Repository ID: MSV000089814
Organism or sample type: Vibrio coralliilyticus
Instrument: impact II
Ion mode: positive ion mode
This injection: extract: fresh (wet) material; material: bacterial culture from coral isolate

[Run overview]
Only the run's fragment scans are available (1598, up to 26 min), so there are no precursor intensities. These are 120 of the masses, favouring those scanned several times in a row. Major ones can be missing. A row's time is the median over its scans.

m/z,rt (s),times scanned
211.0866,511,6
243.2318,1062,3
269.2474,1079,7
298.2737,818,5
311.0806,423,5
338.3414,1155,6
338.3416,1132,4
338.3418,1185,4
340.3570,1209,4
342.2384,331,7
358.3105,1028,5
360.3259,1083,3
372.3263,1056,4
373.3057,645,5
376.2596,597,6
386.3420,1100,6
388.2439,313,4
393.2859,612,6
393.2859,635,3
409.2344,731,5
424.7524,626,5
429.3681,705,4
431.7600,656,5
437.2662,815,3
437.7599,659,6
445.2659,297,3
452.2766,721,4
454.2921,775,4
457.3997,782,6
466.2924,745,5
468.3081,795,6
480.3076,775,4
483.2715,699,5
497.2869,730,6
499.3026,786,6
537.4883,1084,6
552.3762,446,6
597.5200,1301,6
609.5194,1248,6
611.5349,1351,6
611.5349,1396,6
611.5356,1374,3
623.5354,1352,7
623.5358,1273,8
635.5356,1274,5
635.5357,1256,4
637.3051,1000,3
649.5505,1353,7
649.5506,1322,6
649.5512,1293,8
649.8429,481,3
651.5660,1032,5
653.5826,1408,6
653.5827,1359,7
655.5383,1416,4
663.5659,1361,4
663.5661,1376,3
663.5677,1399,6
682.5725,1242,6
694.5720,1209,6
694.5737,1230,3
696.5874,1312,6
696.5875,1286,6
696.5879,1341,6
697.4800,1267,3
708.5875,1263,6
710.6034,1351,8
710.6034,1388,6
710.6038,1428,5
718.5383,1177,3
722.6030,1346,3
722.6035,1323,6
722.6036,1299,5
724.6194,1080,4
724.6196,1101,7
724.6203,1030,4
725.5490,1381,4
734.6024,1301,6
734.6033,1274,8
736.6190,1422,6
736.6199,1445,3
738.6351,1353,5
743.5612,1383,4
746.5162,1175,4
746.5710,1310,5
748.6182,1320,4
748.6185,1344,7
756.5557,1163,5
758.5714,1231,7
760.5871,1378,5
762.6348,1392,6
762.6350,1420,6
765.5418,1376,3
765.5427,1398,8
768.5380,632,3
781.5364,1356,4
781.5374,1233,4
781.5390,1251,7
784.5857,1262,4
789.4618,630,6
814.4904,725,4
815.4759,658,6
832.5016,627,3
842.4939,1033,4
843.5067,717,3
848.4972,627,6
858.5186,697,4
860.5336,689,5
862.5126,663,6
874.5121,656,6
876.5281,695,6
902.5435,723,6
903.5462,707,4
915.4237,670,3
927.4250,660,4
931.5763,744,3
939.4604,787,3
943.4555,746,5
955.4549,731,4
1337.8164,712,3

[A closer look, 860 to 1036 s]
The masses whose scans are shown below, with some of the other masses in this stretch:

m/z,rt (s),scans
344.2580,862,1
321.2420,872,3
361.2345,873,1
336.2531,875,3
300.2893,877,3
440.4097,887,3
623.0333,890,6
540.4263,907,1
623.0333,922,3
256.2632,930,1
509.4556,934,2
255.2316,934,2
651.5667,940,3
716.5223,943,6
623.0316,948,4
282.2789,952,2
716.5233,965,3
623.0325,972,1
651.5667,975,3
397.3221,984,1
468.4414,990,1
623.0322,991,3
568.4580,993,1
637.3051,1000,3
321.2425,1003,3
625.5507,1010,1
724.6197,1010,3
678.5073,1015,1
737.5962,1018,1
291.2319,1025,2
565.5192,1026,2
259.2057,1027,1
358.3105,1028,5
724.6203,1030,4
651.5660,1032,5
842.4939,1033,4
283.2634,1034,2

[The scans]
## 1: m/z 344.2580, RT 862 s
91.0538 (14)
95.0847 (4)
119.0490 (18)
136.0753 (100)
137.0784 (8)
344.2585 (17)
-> Composition C22H34NO2+; not identified further.
Fragment ions: 91.0538 = C7H7+ | 95.0847 = C7H11+ | 119.0490 = C8H7O+ | 136.0753 = C8H10NO+ | 344.2585 = C22H34NO2+ precursor

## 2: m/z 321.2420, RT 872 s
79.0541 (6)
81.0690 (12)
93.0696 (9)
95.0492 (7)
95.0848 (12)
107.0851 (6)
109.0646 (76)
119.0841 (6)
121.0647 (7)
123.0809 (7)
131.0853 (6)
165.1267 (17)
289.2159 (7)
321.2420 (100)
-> Composition C20H33O3+; not identified further.
Fragment ions: 79.0541 = C6H7+ | 81.0690 = C6H9+ | 93.0696 = C7H9+ | 95.0492 = C6H7O+ | 95.0848 = C7H11+ | 107.0851 = C8H11+ | 109.0646 = C7H9O+ | 121.0647 = C8H9O+ | 123.0809 = C8H11O+ | 131.0853 = C10H11+ | 165.1267 = C11H17O+ | 289.2159 = C19H29O2+ (loss of CH4O) | 321.2420 = C20H33O3+ precursor

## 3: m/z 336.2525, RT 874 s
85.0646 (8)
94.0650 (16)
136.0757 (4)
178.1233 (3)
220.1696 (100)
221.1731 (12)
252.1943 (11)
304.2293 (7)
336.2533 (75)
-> C20H34NO3+; most likely C20H33NO3 as [M+H]+. No structure assigned.
Fragment ions: 85.0646 = C5H9O+ | 94.0650 = C6H8N+ | 220.1696 = C14H22NO+ | 252.1943 = C15H26NO2+ (loss of C5H8O) | 336.2533 = C20H34NO3+ precursor

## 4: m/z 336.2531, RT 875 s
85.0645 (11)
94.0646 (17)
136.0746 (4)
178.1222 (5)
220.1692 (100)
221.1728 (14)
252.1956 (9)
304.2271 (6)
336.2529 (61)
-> C20H34NO3+; most likely C20H33NO3 as [M+H]+. No structure assigned.
Fragment ions: 85.0645 = C5H9O+ | 94.0646 = C6H8N+ | 178.1222 = C11H16NO+ | 220.1692 = C14H22NO+ | 252.1956 = C15H26NO2+ (loss of C5H8O) | 304.2271 = C19H30NO2+ (loss of CH4O) | 336.2529 = C20H34NO3+ precursor

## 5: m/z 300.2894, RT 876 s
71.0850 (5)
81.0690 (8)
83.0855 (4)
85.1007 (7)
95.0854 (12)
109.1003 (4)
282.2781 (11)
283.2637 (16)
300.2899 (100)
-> Likely Palmitoylethanolamide, CCCCCCCCCCCCCCCC(=O)NCCO or a close isomer (C18H37NO2, [M+H]+). Class: Organonitrogen compounds.
Fragment ions: 71.0850 = C5H11+ | 81.0690 = C6H9+ | 83.0855 = C6H11+ | 85.1007 = C6H13+ | 95.0854 = C7H11+ | 109.1003 = C8H13+ | 282.2781 = C18H36NO+ (loss of H2O) | 283.2637 = C18H35O2+ (loss of NH3) | 300.2899 = C18H38NO2+ precursor

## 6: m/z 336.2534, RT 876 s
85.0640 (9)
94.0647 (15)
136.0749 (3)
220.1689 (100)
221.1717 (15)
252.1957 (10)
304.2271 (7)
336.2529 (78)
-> C20H34NO3+; most likely C20H33NO3 as [M+H]+. No structure assigned.
Fragment ions: 85.0640 = C5H9O+ | 94.0647 = C6H8N+ | 220.1689 = C14H22NO+ | 252.1957 = C15H26NO2+ (loss of C5H8O) | 304.2271 = C19H30NO2+ (loss of CH4O) | 336.2529 = C20H34NO3+ precursor

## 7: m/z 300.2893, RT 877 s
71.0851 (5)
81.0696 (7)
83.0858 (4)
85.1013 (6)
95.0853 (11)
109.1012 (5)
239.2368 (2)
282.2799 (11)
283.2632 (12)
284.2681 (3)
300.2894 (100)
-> Likely Palmitoylethanolamide, CCCCCCCCCCCCCCCC(=O)NCCO or a close isomer (C18H37NO2, [M+H]+). Class: Organonitrogen compounds.
Fragment ions: 71.0851 = C5H11+ | 81.0696 = C6H9+ | 83.0858 = C6H11+ | 85.1013 = C6H13+ | 95.0853 = C7H11+ | 109.1012 = C8H13+ | 239.2368 = C16H31O+ (loss of C2H7NO) | 282.2799 = C18H36NO+ (loss of H2O) | 283.2632 = C18H35O2+ (loss of NH3) | 300.2894 = C18H38NO2+ precursor

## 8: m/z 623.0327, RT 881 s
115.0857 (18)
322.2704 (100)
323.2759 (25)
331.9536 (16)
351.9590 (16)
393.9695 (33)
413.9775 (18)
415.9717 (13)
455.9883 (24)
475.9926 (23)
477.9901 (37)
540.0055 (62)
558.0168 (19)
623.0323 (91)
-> Small ions: 115.0857 C5H11N2O+.

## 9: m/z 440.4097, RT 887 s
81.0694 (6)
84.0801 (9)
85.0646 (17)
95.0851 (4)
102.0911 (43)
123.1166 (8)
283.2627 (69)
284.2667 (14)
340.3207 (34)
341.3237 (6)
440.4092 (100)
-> C27H54NO3+; most likely C27H53NO3 as [M+H]+. No structure assigned.
Candidates for C27H53NO3 [M+H]+, with the chance of each: 0.20 CCCCCCCCCCCCCCCC(=O)OCCN1C(C)(C)CC(O)CC1(C)C (in silico) | 0.80 not listed
Fragment ions: 81.0694 = C6H9+ | 84.0801 = C5H10N+ | 85.0646 = C5H9O+ | 95.0851 = C7H11+ | 102.0911 = C5H12NO+ | 123.1166 = C9H15+ | 283.2627 = C18H35O2+ | 340.3207 = C21H42NO2+ | 440.4092 = C27H54NO3+ precursor

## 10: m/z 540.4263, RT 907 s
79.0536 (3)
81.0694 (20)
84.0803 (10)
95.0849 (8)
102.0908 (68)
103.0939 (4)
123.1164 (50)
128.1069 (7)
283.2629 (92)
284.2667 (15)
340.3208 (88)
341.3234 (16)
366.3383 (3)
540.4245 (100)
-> C31H58NO6+; most likely C31H57NO6 as [M+H]+. No structure assigned. Class: Fatty Acyls.
Candidates for C31H57NO6 [M+H]+, with the chance of each: 0.23 CCCCCCCCCCCCCCCC(=O)OCCN1C(C)(C)CC(OC(=O)CCC(=O)O)CC1(C)C (in silico) | 0.77 not listed
Fragment ions: 81.0694 = C6H9+ | 84.0803 = C5H10N+ | 95.0849 = C7H11+ | 102.0908 = C5H12NO+ | 123.1164 = C9H15+ | 128.1069 = C7H14NO+ | 283.2629 = C18H35O2+ | 340.3208 = C21H42NO2+ | 540.4245 = C31H58NO6+ precursor

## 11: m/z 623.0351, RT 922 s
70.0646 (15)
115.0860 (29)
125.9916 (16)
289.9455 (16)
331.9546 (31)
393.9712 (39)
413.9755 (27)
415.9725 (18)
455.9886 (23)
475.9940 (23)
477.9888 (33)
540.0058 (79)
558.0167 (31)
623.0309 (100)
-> Small ions: 115.0860 C5H11N2O+, 70.0646 C4H8N+. Often a marker: 70.0646 (proline immonium); isomers are possible.

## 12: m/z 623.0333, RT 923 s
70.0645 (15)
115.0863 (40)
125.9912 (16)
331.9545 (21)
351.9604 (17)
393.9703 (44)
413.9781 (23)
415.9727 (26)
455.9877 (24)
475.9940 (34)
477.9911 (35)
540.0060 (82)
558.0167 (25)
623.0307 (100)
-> Small ions: 115.0863 C5H11N2O+, 70.0645 C4H8N+. Often a marker: 70.0645 (proline immonium); isomers are possible.

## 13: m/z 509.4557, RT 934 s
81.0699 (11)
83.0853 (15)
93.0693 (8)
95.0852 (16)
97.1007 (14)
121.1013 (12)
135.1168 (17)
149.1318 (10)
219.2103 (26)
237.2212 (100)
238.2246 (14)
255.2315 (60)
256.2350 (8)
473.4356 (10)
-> Composition C32H61O4+; not identified further.
Fragment ions: 81.0699 = C6H9+ | 83.0853 = C6H11+ | 93.0693 = C7H9+ | 95.0852 = C7H11+ | 97.1007 = C7H13+ | 121.1013 = C9H13+ | 135.1168 = C10H15+ | 149.1318 = C11H17+ | 219.2103 = C16H27+ | 237.2212 = C16H29O+ | 255.2315 = C16H31O2+ | 473.4356 = C32H57O2+ (loss of 2 H2O)

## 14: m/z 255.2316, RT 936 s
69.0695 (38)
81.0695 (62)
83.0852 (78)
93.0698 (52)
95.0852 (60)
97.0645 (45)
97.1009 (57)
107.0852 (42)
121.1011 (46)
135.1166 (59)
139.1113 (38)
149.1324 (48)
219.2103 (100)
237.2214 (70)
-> Composition C16H31O2+; not identified further.
Fragment ions: 69.0695 = C5H9+ | 81.0695 = C6H9+ | 83.0852 = C6H11+ | 93.0698 = C7H9+ | 95.0852 = C7H11+ | 97.0645 = C6H9O+ | 97.1009 = C7H13+ | 107.0852 = C8H11+ | 121.1011 = C9H13+ | 135.1166 = C10H15+ | 139.1113 = C9H15O+ | 219.2103 = C16H27+ (loss of 2 H2O) | 237.2214 = C16H29O+ (loss of H2O)

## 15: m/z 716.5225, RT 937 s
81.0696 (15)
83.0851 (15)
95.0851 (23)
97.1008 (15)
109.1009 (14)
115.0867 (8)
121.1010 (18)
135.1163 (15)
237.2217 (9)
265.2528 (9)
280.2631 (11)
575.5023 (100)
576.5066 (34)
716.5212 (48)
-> Lipid: PE 34:2 (C39H74NO8P, [M+H]+).
Fragment ions: 81.0696 = C6H9+ | 83.0851 = C6H11+ | 95.0851 = C7H11+ | 97.1008 = C7H13+ | 109.1009 = C8H13+ | 121.1010 = C9H13+ | 135.1163 = C10H15+ | 237.2217 = C16H29O+ | 265.2528 = C18H33O+ | 280.2631 = C18H34NO+ | 575.5023 = C37H67O4+ | 716.5212 = C39H75NO8P+ precursor

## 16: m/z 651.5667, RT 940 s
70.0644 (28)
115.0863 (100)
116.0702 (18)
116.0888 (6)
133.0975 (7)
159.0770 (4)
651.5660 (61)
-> [M+H]+ of C39H74N2O5; a weak lead is CCCCCCCCC=CCCCCCCCCCCCC(=O)OC(CCCCC)CCCCCC(=O)NC(CCCN)C(=O)O or something close to it.
Fragment ions: 70.0644 = C4H8N+ | 115.0863 = C5H11N2O+ | 116.0702 = C5H10NO2+ | 133.0975 = C5H13N2O2+ | 651.5660 = C39H75N2O5+ precursor

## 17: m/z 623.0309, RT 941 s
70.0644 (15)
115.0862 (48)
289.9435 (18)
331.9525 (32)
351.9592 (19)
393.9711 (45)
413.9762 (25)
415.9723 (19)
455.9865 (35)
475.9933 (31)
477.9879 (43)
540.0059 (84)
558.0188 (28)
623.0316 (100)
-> Small ions: 115.0862 C5H11N2O+, 70.0644 C4H8N+. Often a marker: 70.0644 (proline immonium); isomers are possible.

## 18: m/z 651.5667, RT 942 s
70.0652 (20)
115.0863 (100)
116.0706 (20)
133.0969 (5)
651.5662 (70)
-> [M+H]+ of C39H74N2O5; a weak lead is CCCCCCCCC=CCCCCCCCCCCCC(=O)OC(CCCCC)CCCCCC(=O)NC(CCCN)C(=O)O or something close to it.
Fragment ions: 70.0652 = C4H8N+ | 115.0863 = C5H11N2O+ | 116.0706 = C5H10NO2+ | 133.0969 = C5H13N2O2+ | 651.5662 = C39H75N2O5+ precursor

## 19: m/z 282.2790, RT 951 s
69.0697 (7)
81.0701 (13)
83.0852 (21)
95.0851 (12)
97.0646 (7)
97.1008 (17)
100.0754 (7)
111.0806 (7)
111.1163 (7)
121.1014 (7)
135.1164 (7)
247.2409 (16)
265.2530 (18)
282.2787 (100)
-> FA 18:1 amide, C18H35NO, [M+H]+ (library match).
Fragment ions: 69.0697 = C5H9+ | 81.0701 = C6H9+ | 83.0852 = C6H11+ | 95.0851 = C7H11+ | 97.0646 = C6H9O+ | 97.1008 = C7H13+ | 100.0754 = C5H10NO+ | 111.0806 = C7H11O+ | 111.1163 = C8H15+ | 121.1014 = C9H13+ | 135.1164 = C10H15+ | 247.2409 = C18H31+ (loss of H2O + NH3) | 265.2530 = C18H33O+ (loss of NH3) | 282.2787 = C18H36NO+ precursor

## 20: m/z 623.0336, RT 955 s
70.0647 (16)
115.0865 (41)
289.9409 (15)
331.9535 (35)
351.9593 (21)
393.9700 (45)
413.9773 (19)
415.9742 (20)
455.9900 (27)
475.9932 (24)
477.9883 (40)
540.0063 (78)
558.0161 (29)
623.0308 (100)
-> Small ions: 115.0865 C5H11N2O+, 70.0647 C4H8N+. Often a marker: 70.0647 (proline immonium); isomers are possible.

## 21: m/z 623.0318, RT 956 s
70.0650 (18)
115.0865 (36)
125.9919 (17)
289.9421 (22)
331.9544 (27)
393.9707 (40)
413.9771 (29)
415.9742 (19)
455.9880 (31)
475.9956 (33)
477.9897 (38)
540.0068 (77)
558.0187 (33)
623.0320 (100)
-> Small ions: 115.0865 C5H11N2O+, 70.0650 C4H8N+. Often a marker: 70.0650 (proline immonium); isomers are possible.

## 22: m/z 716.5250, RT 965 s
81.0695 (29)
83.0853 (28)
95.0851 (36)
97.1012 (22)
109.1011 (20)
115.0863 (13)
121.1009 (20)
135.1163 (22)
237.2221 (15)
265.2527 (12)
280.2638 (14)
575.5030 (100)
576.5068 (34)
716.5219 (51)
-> PE 34:2, C39H74NO8P, [M+H]+; phosphatidylethanolamine by its class-specific fragments. Only the total of carbons and double bonds is known.
Fragment ions: 81.0695 = C6H9+ | 83.0853 = C6H11+ | 95.0851 = C7H11+ | 97.1012 = C7H13+ | 109.1011 = C8H13+ | 121.1009 = C9H13+ | 135.1163 = C10H15+ | 265.2527 = C18H33O+ | 280.2638 = C18H34NO+ | 575.5030 = C37H67O4+ | 716.5219 = C39H75NO8P+ precursor

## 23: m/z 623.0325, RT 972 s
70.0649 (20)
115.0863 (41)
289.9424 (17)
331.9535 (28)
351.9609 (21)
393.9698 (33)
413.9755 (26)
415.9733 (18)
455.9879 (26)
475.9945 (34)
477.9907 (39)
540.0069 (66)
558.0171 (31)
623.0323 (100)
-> Small ions: 115.0863 C5H11N2O+, 70.0649 C4H8N+. Often a marker: 70.0649 (proline immonium); isomers are possible.

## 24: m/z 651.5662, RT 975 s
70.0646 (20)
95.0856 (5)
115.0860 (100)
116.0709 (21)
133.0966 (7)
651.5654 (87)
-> [M+H]+ of C39H74N2O5; a weak lead is CCCCCCCCC=CCCCCCCCCCCCC(=O)OC(CCCCC)CCCCCC(=O)NC(CCCN)C(=O)O or something close to it. Class: Carboxylic acids and derivatives.
Fragment ions: 70.0646 = C4H8N+ | 95.0856 = C7H11+ | 115.0860 = C5H11N2O+ | 116.0709 = C5H10NO2+ | 133.0966 = C5H13N2O2+ | 651.5654 = C39H75N2O5+ precursor

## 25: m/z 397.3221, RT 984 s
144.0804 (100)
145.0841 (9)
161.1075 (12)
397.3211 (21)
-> C26H41N2O+; most likely C26H40N2O as [M+H]+. No structure assigned.
Fragment ions: 144.0804 = C10H10N+ | 161.1075 = C10H13N2+ | 397.3211 = C26H41N2O+ precursor

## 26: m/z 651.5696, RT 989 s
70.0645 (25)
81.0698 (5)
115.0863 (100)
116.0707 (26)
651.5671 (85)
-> [M+H]+ of C39H74N2O5; a weak lead is CCCCCCCCC=CCCCCCCCCCCCC(=O)OC(CCCCC)CCCCCC(=O)NC(CCCN)C(=O)O or something close to it. This scan alone may not settle the call.
Fragment ions: 70.0645 = C4H8N+ | 81.0698 = C6H9+ | 115.0863 = C5H11N2O+ | 116.0707 = C5H10NO2+ | 651.5671 = C39H75N2O5+ precursor

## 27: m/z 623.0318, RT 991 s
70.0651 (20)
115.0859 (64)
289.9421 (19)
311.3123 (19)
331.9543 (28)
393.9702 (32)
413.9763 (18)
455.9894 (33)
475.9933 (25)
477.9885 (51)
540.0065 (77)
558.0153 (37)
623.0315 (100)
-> Small ions: 115.0859 C5H11N2O+, 70.0651 C4H8N+. Often a marker: 70.0651 (proline immonium); isomers are possible.

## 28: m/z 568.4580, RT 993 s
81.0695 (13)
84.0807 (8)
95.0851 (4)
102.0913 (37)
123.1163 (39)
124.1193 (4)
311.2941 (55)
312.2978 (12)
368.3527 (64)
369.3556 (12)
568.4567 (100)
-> C33H62NO6+; most likely C33H61NO6 as [M+H]+. No structure assigned. Class: Fatty Acyls.
Candidates for C33H61NO6 [M+H]+, with the chance of each: 0.22 CCCCCCCCCCCCCCCCCC(=O)OCCN1C(C)(C)CC(OC(=O)CCC(=O)O)CC1(C)C (in silico) | 0.78 not listed
Fragment ions: 81.0695 = C6H9+ | 84.0807 = C5H10N+ | 95.0851 = C7H11+ | 102.0913 = C5H12NO+ | 123.1163 = C9H15+ | 311.2941 = C20H39O2+ | 368.3527 = C23H46NO2+ | 568.4567 = C33H62NO6+ precursor

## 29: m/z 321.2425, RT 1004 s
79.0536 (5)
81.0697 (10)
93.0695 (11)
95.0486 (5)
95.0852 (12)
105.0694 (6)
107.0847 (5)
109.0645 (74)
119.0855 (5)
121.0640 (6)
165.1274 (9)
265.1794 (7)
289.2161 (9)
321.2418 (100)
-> Level 3: related to FA 18:3 methyl ester, with +CO (+27.9949 Da). Formula C20H32O3, [M+H]+. The link is tentative.
Fragment ions: 79.0536 = C6H7+ | 81.0697 = C6H9+ | 93.0695 = C7H9+ | 95.0486 = C6H7O+ | 95.0852 = C7H11+ | 105.0694 = C8H9+ | 107.0847 = C8H11+ | 109.0645 = C7H9O+ | 119.0855 = C9H11+ | 121.0640 = C8H9O+ | 165.1274 = C11H17O+ | 289.2161 = C19H29O2+ (loss of CH4O) | 321.2418 = C20H33O3+ precursor

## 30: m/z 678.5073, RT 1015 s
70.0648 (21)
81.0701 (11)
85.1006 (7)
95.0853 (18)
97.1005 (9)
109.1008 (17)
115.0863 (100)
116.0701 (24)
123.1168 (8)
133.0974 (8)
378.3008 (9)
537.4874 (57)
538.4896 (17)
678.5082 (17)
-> PE 31:0, C36H72NO8P, [M+H]+; phosphatidylethanolamine by its class-specific fragments. Sum composition; the individual chains are not resolved.
Fragment ions: 70.0648 = C4H8N+ | 81.0701 = C6H9+ | 85.1006 = C6H13+ | 95.0853 = C7H11+ | 97.1005 = C7H13+ | 109.1008 = C8H13+ | 116.0701 = C5H10NO2+ | 123.1168 = C9H15+ | 537.4874 = C34H65O4+ | 678.5082 = C36H73NO8P+ precursor

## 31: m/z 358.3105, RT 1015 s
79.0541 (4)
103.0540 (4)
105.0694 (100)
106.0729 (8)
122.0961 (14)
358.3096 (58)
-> C24H40NO+; most likely C24H39NO as [M+H]+. No structure assigned.
Fragment ions: 79.0541 = C6H7+ | 103.0540 = C8H7+ | 105.0694 = C8H9+ | 122.0961 = C8H12N+ | 358.3096 = C24H40NO+ precursor

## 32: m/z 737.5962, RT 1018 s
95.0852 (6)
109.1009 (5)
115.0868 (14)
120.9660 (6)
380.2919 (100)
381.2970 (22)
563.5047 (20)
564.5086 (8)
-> Composition C48H78N2NaO2+; not identified further. This ion alone may not settle the call.
Fragment ions: 95.0852 = C7H11+ | 109.1009 = C8H13+ | 115.0868 = C5H11N2O+

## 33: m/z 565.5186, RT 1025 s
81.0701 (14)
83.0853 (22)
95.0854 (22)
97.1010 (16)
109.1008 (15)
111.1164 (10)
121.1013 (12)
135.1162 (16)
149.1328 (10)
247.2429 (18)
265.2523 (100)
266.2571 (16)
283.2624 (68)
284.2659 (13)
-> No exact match. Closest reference: DG 36:2 ([M+H]+ 621.5453), shifted by -56.0262 (-C3H4O). Ion C36H69O4+, neutral C36H68O4. Treat the relationship as a lead only.
Fragment ions: 81.0701 = C6H9+ | 83.0853 = C6H11+ | 95.0854 = C7H11+ | 97.1010 = C7H13+ | 109.1008 = C8H13+ | 111.1164 = C8H15+ | 121.1013 = C9H13+ | 135.1162 = C10H15+ | 149.1328 = C11H17+ | 265.2523 = C18H33O+ | 283.2624 = C18H35O2+

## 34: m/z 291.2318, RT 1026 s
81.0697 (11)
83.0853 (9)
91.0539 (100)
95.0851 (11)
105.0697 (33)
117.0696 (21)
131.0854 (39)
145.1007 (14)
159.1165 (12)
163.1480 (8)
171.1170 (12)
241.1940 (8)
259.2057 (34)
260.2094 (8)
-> C19H31O2+; most likely C19H30O2 as [M+H]+. No structure assigned.
Candidates for C19H30O2 [M+H]+, with the chance of each: 0.48 Methyl 12-phenyldodecanoate, COC(=O)CCCCCCCCCCCc1ccccc1 | 0.03 methyl 7-(4-pentylphenyl)heptanoate, CCCCCc1ccc(CCCCCCC(=O)OC)cc1 | 0.49 not listed
Fragment ions: 81.0697 = C6H9+ | 83.0853 = C6H11+ | 91.0539 = C7H7+ | 95.0851 = C7H11+ | 105.0697 = C8H9+ | 117.0696 = C9H9+ | 131.0854 = C10H11+ | 145.1007 = C11H13+ | 159.1165 = C12H15+ | 163.1480 = C12H19+ | 241.1940 = C18H25+ | 259.2057 = C18H27O+ (loss of CH4O)

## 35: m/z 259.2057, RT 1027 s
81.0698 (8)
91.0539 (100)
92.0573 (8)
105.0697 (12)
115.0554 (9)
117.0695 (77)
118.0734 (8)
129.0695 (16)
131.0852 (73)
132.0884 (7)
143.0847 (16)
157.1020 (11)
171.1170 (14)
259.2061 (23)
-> Composition C18H27O+; not identified further.
Fragment ions: 81.0698 = C6H9+ | 91.0539 = C7H7+ | 105.0697 = C8H9+ | 117.0695 = C9H9+ | 129.0695 = C10H9+ | 131.0852 = C10H11+ | 143.0847 = C11H11+ | 171.1170 = C13H15+ (loss of C5H12O) | 259.2061 = C18H27O+ precursor

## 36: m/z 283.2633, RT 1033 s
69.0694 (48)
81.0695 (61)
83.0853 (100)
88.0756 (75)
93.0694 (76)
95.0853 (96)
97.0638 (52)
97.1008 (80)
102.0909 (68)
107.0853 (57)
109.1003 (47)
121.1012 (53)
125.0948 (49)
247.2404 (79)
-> Composition C18H35O2+; not identified further.
Fragment ions: 69.0694 = C5H9+ | 81.0695 = C6H9+ | 83.0853 = C6H11+ | 93.0694 = C7H9+ | 95.0853 = C7H11+ | 97.0638 = C6H9O+ | 97.1008 = C7H13+ | 107.0853 = C8H11+ | 109.1003 = C8H13+ | 121.1012 = C9H13+ | 125.0948 = C8H13O+ | 247.2404 = C18H31+ (loss of 2 H2O)

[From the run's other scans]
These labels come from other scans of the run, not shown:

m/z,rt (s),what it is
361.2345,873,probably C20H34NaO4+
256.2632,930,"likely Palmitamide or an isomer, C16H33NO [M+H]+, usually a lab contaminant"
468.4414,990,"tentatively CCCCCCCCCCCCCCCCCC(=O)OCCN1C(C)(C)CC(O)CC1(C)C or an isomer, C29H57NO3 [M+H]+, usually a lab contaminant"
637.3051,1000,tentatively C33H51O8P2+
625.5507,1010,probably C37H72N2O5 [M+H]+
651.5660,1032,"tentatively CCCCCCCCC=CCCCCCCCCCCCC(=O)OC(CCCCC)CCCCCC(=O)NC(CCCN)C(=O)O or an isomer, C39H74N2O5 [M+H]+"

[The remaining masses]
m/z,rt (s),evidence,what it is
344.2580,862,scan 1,C22H34NO2+
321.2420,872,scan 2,C20H33O3+
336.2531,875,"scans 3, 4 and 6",probably C20H33NO3 [M+H]+
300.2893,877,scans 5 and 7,"likely Palmitoylethanolamide or an isomer, C18H37NO2 [M+H]+"
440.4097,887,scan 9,probably C27H53NO3 [M+H]+
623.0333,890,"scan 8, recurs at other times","unlabelled (perhaps background, or a peak's tail)"
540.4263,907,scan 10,probably C31H57NO6 [M+H]+
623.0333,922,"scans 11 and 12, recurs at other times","unlabelled (perhaps background, or a peak's tail)"
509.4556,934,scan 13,C32H61O4+
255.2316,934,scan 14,C16H31O2+
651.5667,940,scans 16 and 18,"tentatively CCCCCCCCC=CCCCCCCCCCCCC(=O)OC(CCCCC)CCCCCC(=O)NC(CCCN)C(=O)O or an isomer, C39H74N2O5 [M+H]+"
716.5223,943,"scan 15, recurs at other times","PE 34:2, C39H74NO8P [M+H]+ (perhaps background, or a peak's tail)"
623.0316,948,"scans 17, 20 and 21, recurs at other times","unlabelled (perhaps background, or a peak's tail)"
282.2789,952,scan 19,"putatively FA 18:1 amide, C18H35NO [M+H]+, usually a lab contaminant"
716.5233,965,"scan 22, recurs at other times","PE 34:2, C39H74NO8P [M+H]+ (perhaps background, or a peak's tail)"
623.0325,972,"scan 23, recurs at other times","unlabelled (perhaps background, or a peak's tail)"
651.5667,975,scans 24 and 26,"tentatively CCCCCCCCC=CCCCCCCCCCCCC(=O)OC(CCCCC)CCCCCC(=O)NC(CCCN)C(=O)O or an isomer, C39H74N2O5 [M+H]+"
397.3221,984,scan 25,probably C26H40N2O [M+H]+
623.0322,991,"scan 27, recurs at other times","unlabelled (perhaps background, or a peak's tail)"
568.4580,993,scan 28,probably C33H61NO6 [M+H]+
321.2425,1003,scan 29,probably C20H32O3 [M+H]+
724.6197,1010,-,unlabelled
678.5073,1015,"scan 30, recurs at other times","PE 31:0, C36H72NO8P [M+H]+ (perhaps background, or a peak's tail)"
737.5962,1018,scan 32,probably C48H78N2NaO2+
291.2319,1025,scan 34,probably C19H30O2 [M+H]+
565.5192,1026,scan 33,probably C36H68O4 [M+H]+
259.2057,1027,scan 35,C18H27O+
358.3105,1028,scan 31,probably C24H39NO [M+H]+
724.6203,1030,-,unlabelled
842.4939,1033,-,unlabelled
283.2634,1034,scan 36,C18H35O2+